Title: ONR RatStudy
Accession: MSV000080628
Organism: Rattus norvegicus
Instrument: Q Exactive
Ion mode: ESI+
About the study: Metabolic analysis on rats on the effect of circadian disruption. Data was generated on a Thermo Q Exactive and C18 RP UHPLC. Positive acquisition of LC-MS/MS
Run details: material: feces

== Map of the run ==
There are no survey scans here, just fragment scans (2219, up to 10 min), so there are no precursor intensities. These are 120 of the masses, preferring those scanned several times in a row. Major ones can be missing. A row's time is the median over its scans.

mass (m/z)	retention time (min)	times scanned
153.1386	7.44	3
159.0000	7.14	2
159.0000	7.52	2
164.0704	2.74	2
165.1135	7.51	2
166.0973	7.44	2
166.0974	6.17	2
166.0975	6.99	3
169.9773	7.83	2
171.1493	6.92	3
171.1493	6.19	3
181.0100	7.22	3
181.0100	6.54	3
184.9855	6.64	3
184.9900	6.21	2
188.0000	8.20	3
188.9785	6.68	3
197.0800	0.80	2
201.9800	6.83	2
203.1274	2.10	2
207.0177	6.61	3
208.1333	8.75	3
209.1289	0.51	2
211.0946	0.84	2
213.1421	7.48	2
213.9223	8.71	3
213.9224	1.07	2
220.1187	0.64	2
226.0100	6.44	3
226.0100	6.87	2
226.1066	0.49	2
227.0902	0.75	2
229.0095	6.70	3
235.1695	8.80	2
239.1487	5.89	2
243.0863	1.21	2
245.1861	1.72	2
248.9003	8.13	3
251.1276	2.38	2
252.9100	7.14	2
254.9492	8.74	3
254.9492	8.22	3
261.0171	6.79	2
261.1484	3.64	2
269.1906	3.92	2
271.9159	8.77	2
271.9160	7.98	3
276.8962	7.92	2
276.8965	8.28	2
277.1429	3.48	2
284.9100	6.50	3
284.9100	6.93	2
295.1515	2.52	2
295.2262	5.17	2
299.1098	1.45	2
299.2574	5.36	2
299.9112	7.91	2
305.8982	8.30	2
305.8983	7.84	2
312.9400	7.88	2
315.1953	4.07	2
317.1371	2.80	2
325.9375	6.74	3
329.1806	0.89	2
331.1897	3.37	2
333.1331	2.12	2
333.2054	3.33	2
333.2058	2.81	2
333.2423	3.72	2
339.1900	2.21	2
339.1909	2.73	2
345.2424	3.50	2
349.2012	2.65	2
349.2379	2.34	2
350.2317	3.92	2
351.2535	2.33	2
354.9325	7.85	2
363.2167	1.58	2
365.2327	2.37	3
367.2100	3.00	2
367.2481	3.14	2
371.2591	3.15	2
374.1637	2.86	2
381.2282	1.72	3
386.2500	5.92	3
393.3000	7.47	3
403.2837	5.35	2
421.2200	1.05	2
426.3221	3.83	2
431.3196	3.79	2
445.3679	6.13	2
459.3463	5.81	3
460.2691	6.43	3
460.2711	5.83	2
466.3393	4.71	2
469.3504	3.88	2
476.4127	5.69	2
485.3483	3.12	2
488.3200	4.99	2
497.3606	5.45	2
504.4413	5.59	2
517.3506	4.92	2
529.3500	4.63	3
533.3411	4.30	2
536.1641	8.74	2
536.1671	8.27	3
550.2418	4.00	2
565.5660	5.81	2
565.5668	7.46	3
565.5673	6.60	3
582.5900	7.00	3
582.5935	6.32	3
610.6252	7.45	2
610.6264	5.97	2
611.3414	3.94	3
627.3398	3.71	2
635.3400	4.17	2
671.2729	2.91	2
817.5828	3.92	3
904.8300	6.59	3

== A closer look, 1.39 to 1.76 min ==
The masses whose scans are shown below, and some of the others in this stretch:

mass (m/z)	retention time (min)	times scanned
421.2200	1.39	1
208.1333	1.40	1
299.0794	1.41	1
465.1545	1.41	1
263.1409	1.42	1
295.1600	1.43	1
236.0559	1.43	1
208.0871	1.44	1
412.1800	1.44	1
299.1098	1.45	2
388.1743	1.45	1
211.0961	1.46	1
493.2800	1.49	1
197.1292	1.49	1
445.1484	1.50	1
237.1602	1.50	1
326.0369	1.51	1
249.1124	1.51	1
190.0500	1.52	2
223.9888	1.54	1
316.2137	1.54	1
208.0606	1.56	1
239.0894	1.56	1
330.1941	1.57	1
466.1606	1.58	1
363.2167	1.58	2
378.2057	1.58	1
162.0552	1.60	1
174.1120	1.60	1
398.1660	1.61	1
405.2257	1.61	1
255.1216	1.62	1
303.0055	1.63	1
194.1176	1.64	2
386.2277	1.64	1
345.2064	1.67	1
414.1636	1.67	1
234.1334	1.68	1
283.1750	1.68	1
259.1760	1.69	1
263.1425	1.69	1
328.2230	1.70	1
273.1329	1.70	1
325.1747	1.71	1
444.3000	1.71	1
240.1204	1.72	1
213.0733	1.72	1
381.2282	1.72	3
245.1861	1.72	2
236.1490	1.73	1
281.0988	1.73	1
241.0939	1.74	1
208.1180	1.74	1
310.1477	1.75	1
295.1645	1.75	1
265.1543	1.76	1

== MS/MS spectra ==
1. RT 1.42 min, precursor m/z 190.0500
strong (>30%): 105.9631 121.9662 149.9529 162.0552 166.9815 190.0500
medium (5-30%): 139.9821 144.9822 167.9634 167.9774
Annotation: The ion is C10H8NO3+. This scan alone may not settle the call. Much of the strong signal is not assigned to this ion.

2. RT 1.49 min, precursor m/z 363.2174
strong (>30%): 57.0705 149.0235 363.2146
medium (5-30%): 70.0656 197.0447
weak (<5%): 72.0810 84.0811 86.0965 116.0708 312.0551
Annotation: By mass alone: 70.0656 C4H8N+, 57.0705 C4H9+.

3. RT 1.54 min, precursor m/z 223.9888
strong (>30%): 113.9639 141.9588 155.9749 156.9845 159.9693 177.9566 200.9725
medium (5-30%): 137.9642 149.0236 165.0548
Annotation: Likely inorganic or metal-containing ion.

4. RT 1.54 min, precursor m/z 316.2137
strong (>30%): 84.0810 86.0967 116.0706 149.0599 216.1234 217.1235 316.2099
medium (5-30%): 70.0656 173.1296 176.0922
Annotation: Ion formula probably C16H30NO5+. This scan alone may not settle the call.
Assigned peaks: 316.2099: C16H30NO5+ precursor; 217.1235: C14H17O2+; 216.1234: C10H18NO4+; 176.0922: C7H14NO4+; 149.0599: C9H9O2+; 116.0706: C5H10NO2+; 86.0967: C5H12N+; 84.0810: C5H10N+; 70.0656: C4H8N+
Candidates for C16H29NO5 [M+H]+, with the chance of each: 0.25 COC(=O)CCC(=O)OCCN1C(C)(C)CC(O)CC1(C)C; 0.75 not listed

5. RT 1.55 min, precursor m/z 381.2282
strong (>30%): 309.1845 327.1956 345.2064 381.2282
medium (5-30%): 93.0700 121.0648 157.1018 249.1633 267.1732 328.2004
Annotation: Likely formula C21H32O6 ([M+H]+, ion C21H33O6+). This scan alone may not settle the call.
Assigned peaks: 381.2282: C21H33O6+ precursor; 345.2064: C21H29O4+ (2 H2O lost); 327.1956: C21H27O3+ (3 H2O lost); 309.1845: C21H25O2+; 267.1732: C19H23O+; 249.1633: C19H21+; 157.1018: C12H13+; 121.0648: C8H9O+; 93.0700: C7H9+

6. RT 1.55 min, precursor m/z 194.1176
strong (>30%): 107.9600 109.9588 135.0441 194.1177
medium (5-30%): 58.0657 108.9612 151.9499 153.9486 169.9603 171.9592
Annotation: Likely formula C11H15NO2 ([M+H]+, ion C11H16NO2+).

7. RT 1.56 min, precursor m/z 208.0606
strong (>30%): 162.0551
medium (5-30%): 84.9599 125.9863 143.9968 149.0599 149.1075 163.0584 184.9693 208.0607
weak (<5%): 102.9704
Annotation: Likely calcium adduct ion: CaC4H14N3O4+.

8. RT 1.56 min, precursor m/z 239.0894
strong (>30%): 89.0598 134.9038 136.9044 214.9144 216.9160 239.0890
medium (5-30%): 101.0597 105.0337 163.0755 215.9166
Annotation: By mass alone: 89.0598 C4H9O2+.

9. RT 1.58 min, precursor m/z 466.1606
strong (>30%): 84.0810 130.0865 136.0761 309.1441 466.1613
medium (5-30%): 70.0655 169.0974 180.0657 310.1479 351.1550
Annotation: By mass alone: 84.0810 C5H10N+, 70.0655 C4H8N+.

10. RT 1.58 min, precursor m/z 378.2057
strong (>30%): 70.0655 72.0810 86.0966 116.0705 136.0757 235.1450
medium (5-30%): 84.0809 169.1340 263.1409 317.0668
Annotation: Likely formula C19H27N3O5 ([M+H]+, ion C19H28N3O5+). Likely class: Carboxylic acids and derivatives.
Assigned peaks: 263.1409: C14H19N2O3+; 235.1450: C13H19N2O2+; 169.1340: C9H17N2O+; 136.0757: C8H10NO+; 116.0705: C5H10NO2+; 86.0966: C5H12N+; 84.0809: C5H10N+; 72.0810: C4H10N+; 70.0655: C4H8N+
Candidates for C19H27N3O5 [M+H]+, with the chance of each: 0.27 Val-Tyr-Pro, CC(C)C(N)C(=O)NC(Cc1ccc(O)cc1)C(=O)N1CCCC1C(=O)O; 0.20 Tyr-Val-Pro, CC(C)C(NC(=O)C(N)Cc1ccc(O)cc1)C(=O)N1CCCC1C(=O)O; 0.53 not listed

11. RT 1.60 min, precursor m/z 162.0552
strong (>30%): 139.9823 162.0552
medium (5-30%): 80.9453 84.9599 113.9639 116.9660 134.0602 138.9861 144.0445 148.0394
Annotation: Ion formula probably C9H8NO2+. May be an in-source fragment. Much of the strong signal is not assigned to this ion.

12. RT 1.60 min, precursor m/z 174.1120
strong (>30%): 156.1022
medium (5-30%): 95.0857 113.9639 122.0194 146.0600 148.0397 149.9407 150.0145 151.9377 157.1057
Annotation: The ion is C8H16NO3+.
Assigned peaks: 156.1022: C8H14NO2+ (H2O lost); 95.0857: C7H11+ (CH5NO3 lost)

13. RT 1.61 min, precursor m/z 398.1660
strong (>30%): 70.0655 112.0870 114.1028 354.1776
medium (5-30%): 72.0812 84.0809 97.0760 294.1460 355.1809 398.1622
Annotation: Neutral losses: CO2 to 354.1776. By mass alone: 97.0760 C5H9N2+, 84.0809 C5H10N+, 72.0812 C4H10N+, 70.0655 C4H8N+.

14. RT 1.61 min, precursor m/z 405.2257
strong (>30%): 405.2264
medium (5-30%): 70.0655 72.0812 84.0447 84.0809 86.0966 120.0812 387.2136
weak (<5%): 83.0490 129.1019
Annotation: Ranked ion formulas (unconfirmed): C18H33N2O8+ 0.16. Neutral losses: H2O to 387.2136. By mass alone: 120.0812 C8H10N+, 86.0966 C5H12N+, 84.0809 C5H10N+, 84.0447 C4H6NO+, 72.0812 C4H10N+, 70.0655 C4H8N+.

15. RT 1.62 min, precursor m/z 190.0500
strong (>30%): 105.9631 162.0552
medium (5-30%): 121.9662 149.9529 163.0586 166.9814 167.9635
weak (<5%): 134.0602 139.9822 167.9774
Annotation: Likely Kynurenic acid, O=C(O)c1cc(=O)c2ccccc2[nH]1 or a close isomer (C10H7NO3, [M+H]+). Likely class: Quinolines and derivatives.
Assigned peaks: 162.0552: C9H8NO2+ (CO lost)
Candidates for C10H7NO3 [M+H]+, with the chance of each: 0.40 Kynurenic acid, O=C(O)c1cc(=O)c2ccccc2[nH]1; 0.60 not listed

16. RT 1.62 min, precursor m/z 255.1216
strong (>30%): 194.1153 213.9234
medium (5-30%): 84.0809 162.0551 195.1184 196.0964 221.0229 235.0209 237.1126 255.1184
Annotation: Neutral losses: H2O to 237.1126. By mass alone: 84.0809 C5H10N+.

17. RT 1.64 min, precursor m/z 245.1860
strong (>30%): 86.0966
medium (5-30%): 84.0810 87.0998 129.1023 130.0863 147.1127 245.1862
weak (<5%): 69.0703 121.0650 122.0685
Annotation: [M+H]+ of C12H24N2O3. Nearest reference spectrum Leucylleucine, CC(C)CC(N)C(=O)NC(CC(C)C)C(=O)O; the fit is partial, so an isomer is as likely. The isomer H-Leu-Ile-OH (CCC(C)C(NC(=O)C(N)CC(C)C)C(=O)O) fits about as well. Compound class: Organic acids and derivatives > Carboxylic acids and derivatives.
Assigned peaks: 245.1862: C12H25N2O3+ precursor; 129.1023: C6H13N2O+; 86.0966: C5H12N+; 84.0810: C5H10N+

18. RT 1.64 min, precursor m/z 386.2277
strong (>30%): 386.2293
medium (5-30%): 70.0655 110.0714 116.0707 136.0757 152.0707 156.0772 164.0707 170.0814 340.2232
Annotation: Likely formula C18H31N3O6 ([M+H]+, ion C18H32N3O6+). This scan alone may not settle the call.
Assigned peaks: 386.2293: C18H32N3O6+ precursor; 340.2232: C17H30N3O4+ (CH2O2 lost); 170.0814: C8H12NO3+; 164.0707: C9H10NO2+; 156.0772: C6H10N3O2+; 152.0707: C8H10NO2+; 136.0757: C8H10NO+; 116.0707: C5H10NO2+; 110.0714: C5H8N3+; 70.0655: C4H8N+

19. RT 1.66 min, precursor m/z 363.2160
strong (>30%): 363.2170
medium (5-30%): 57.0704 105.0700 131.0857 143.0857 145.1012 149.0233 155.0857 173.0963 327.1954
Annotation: The ion is C21H31O5+. Likely class: Steroids and steroid derivatives.
Assigned peaks: 363.2170: C21H31O5+ precursor; 327.1954: C21H27O3+ (2 H2O lost); 173.0963: C12H13O+; 155.0857: C12H11+; 149.0233: C8H5O3+; 145.1012: C11H13+; 143.0857: C11H11+; 131.0857: C10H11+; 105.0700: C8H9+; 57.0704: C4H9+

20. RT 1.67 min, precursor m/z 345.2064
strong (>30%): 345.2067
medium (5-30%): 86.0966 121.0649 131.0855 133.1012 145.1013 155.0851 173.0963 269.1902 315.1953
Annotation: Comes out with scan 5, and together they fit one molecule, C21H32O6, as [M+H]+ there and [M+H-2H2O]+ here. Going by this scan only: Neutral losses: CH2O to 315.1953. By mass alone: 155.0851 C12H11+, 145.1013 C11H13+, 133.1012 C10H13+, 131.0855 C10H11+, 86.0966 C5H12N+.

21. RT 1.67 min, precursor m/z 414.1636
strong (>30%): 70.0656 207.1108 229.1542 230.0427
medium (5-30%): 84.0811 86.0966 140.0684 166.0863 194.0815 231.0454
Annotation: By mass alone: 86.0966 C5H12N+, 84.0811 C5H10N+, 70.0656 C4H8N+.

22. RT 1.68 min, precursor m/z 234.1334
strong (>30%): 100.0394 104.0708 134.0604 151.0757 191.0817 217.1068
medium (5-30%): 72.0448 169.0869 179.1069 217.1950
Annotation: Likely formula C10H19NO5 ([M+H]+, ion C10H20NO5+).
Assigned peaks: 217.1068: C10H17O5+ (NH3 lost); 169.0869: C9H13O3+; 151.0757: C9H11O2+; 134.0604: C8H8NO+; 104.0708: C4H10NO2+; 100.0394: C4H6NO2+; 72.0448: C3H6NO+

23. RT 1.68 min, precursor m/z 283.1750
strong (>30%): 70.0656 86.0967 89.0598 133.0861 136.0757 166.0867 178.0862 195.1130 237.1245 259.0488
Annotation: By mass alone: 89.0598 C4H9O2+, 86.0967 C5H12N+, 70.0656 C4H8N+.

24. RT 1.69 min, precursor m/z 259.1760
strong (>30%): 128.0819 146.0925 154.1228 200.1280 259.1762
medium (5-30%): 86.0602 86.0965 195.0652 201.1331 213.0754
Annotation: Likely formula C11H22N4O3 ([M+H]+, ion C11H23N4O3+). Likely class: Carboxylic acids and derivatives.
Assigned peaks: 259.1762: C11H23N4O3+ precursor; 200.1280: C10H18NO3+ (CH5N3 lost); 154.1228: C9H16NO+; 146.0925: C5H12N3O2+; 128.0819: C5H10N3O+; 86.0965: C5H12N+; 86.0602: C4H8NO+

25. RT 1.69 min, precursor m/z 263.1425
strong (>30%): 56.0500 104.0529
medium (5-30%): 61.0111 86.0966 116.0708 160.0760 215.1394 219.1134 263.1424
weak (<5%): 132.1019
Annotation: Likely formula C11H22N2O3S ([M+H]+, ion C11H23N2O3S+). Likely class: Carboxylic acids and derivatives.
Assigned peaks: 263.1424: C11H23N2O3S+ precursor; 215.1394: C10H19N2O3+ (CH4S lost); 132.1019: C6H14NO2+; 116.0708: C5H10NO2+; 104.0529: C4H10NS+; 86.0966: C5H12N+; 61.0111: C2H5S+; 56.0500: C3H6N+

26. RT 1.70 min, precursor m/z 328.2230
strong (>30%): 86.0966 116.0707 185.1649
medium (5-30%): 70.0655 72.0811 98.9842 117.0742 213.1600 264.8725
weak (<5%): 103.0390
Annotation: Likely formula C16H29N3O4 ([M+H]+, ion C16H30N3O4+). Likely class: Carboxylic acids and derivatives.
Assigned peaks: 213.1600: C11H21N2O2+; 185.1649: C10H21N2O+; 116.0707: C5H10NO2+; 103.0390: C4H7O3+; 86.0966: C5H12N+; 72.0811: C4H10N+; 70.0655: C4H8N+
Candidates for C16H29N3O4 [M+H]+, with the chance of each: 0.10 Ile-Val-Pro, CCC(C)C(N)C(=O)NC(C(=O)N1CCCC1C(=O)O)C(C)C; 0.08 Val-Ile-Pro, CCC(C)C(NC(=O)C(N)C(C)C)C(=O)N1CCCC1C(=O)O; 0.06 Leu-Val-Pro, CC(C)CC(N)C(=O)NC(C(=O)N1CCCC1C(=O)O)C(C)C; 0.04 Val-Leu-Pro, CC(C)CC(NC(=O)C(N)C(C)C)C(=O)N1CCCC1C(=O)O; 0.72 not listed

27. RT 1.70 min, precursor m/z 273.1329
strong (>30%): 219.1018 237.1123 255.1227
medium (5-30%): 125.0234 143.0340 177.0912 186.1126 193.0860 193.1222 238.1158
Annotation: Ion formula probably C13H21O6+. This spectrum alone may not be enough to confirm it.
Assigned peaks: 255.1227: C13H19O5+ (H2O lost); 237.1123: C13H17O4+ (2 H2O lost); 219.1018: C13H15O3+ (3 H2O lost); 193.1222: C12H17O2+ (CH4O4 lost); 193.0860: C11H13O3+; 177.0912: C11H13O2+; 143.0340: C6H7O4+; 125.0234: C6H5O3+

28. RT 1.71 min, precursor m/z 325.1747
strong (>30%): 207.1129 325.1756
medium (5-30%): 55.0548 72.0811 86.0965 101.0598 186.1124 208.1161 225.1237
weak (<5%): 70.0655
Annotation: Ion formula probably C16H25N2O5+. This scan alone may not settle the call.
Assigned peaks: 325.1756: C16H25N2O5+ precursor; 225.1237: C11H17N2O3+; 207.1129: C11H15N2O2+; 186.1124: C9H16NO3+; 101.0598: C5H9O2+; 86.0965: C5H12N+; 72.0811: C4H10N+; 70.0655: C4H8N+; 55.0548: C4H7+

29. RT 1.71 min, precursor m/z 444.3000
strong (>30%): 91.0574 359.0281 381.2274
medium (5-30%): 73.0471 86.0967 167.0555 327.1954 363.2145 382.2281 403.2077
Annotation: By mass alone: 86.0967 C5H12N+.

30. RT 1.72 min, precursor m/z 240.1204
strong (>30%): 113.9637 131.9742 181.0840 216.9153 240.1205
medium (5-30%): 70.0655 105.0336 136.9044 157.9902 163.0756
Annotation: By mass alone: 70.0655 C4H8N+.

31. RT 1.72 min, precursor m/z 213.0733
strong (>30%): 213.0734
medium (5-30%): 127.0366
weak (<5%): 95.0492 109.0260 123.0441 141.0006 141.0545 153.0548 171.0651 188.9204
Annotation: Unknown.

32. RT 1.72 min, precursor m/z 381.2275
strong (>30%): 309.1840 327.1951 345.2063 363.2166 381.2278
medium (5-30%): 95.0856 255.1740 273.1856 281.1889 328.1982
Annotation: Likely formula C21H32O6 ([M+H]+, ion C21H33O6+).
Assigned peaks: 381.2278: C21H33O6+ precursor; 363.2166: C21H31O5+ (H2O lost); 345.2063: C21H29O4+ (2 H2O lost); 327.1951: C21H27O3+ (3 H2O lost); 309.1840: C21H25O2+; 281.1889: C20H25O+; 273.1856: C18H25O2+; 255.1740: C18H23O+; 95.0856: C7H11+

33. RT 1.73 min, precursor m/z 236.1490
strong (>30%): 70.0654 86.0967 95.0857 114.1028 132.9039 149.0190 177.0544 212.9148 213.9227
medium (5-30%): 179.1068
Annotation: By mass alone: 86.0967 C5H12N+, 70.0654 C4H8N+.

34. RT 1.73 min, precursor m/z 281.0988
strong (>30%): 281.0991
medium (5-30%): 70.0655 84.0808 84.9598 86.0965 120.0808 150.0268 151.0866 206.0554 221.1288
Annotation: By mass alone: 70.0655 C4H8N+.

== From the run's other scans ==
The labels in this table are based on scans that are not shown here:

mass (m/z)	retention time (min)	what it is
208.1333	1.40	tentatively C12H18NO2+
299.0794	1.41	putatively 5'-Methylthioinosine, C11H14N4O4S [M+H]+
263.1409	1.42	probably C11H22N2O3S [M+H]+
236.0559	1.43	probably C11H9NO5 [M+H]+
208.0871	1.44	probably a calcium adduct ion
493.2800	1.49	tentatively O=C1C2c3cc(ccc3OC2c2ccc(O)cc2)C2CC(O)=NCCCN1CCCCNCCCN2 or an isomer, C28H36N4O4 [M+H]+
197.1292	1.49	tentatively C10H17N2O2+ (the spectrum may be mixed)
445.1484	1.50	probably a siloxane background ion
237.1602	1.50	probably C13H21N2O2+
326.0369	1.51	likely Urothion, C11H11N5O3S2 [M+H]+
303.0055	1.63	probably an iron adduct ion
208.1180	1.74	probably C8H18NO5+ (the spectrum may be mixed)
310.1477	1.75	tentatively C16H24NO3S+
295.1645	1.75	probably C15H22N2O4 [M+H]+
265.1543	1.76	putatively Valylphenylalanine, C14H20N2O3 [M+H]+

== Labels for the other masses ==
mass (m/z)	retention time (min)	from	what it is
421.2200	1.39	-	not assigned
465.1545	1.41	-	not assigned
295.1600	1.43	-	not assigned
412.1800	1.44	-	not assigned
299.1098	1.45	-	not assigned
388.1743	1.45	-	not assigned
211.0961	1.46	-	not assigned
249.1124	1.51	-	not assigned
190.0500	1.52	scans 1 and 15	likely Kynurenic acid or an isomer, C10H7NO3 [M+H]+
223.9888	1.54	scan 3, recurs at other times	probably an inorganic or metal-containing ion (perhaps background, or a peak's tail)
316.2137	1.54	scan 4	tentatively C16H30NO5+
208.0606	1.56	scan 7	probably a calcium adduct ion
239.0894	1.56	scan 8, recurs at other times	not assigned (perhaps background, or a peak's tail)
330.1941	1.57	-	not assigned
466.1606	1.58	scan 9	not assigned
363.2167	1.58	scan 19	C21H31O5+
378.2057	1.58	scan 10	probably C19H27N3O5 [M+H]+
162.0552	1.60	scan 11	tentatively C9H8NO2+ (the spectrum may be mixed)
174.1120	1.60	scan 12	C8H16NO3+
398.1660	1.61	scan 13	not assigned
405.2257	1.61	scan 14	not assigned
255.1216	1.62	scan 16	not assigned
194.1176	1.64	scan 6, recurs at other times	probably C11H15NO2 [M+H]+ (perhaps background, or a peak's tail)
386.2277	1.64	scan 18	probably C18H31N3O6 [M+H]+
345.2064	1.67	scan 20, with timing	probably [M+H-2H2O]+ of the molecule that gives 381.2282 (C21H32O6)
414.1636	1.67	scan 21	not assigned
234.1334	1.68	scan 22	probably C10H19NO5 [M+H]+
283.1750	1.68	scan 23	not assigned
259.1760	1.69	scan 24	probably C11H22N4O3 [M+H]+
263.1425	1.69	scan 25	probably C11H22N2O3S [M+H]+
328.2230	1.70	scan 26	probably C16H29N3O4 [M+H]+
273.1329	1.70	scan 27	tentatively C13H21O6+
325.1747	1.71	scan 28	tentatively C16H25N2O5+
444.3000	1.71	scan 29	not assigned
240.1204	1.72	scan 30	not assigned
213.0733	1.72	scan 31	not assigned
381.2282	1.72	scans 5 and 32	probably C21H32O6 [M+H]+
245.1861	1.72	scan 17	tentatively Leucylleucine or an isomer, C12H24N2O3 [M+H]+
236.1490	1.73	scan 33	not assigned
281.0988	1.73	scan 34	not assigned
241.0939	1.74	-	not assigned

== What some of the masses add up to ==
- At 1.72 min, 2 masses probably come from one molecule, C21H32O6: 381.2282 [M+H]+ and 345.2064 [M+H-2H2O]+.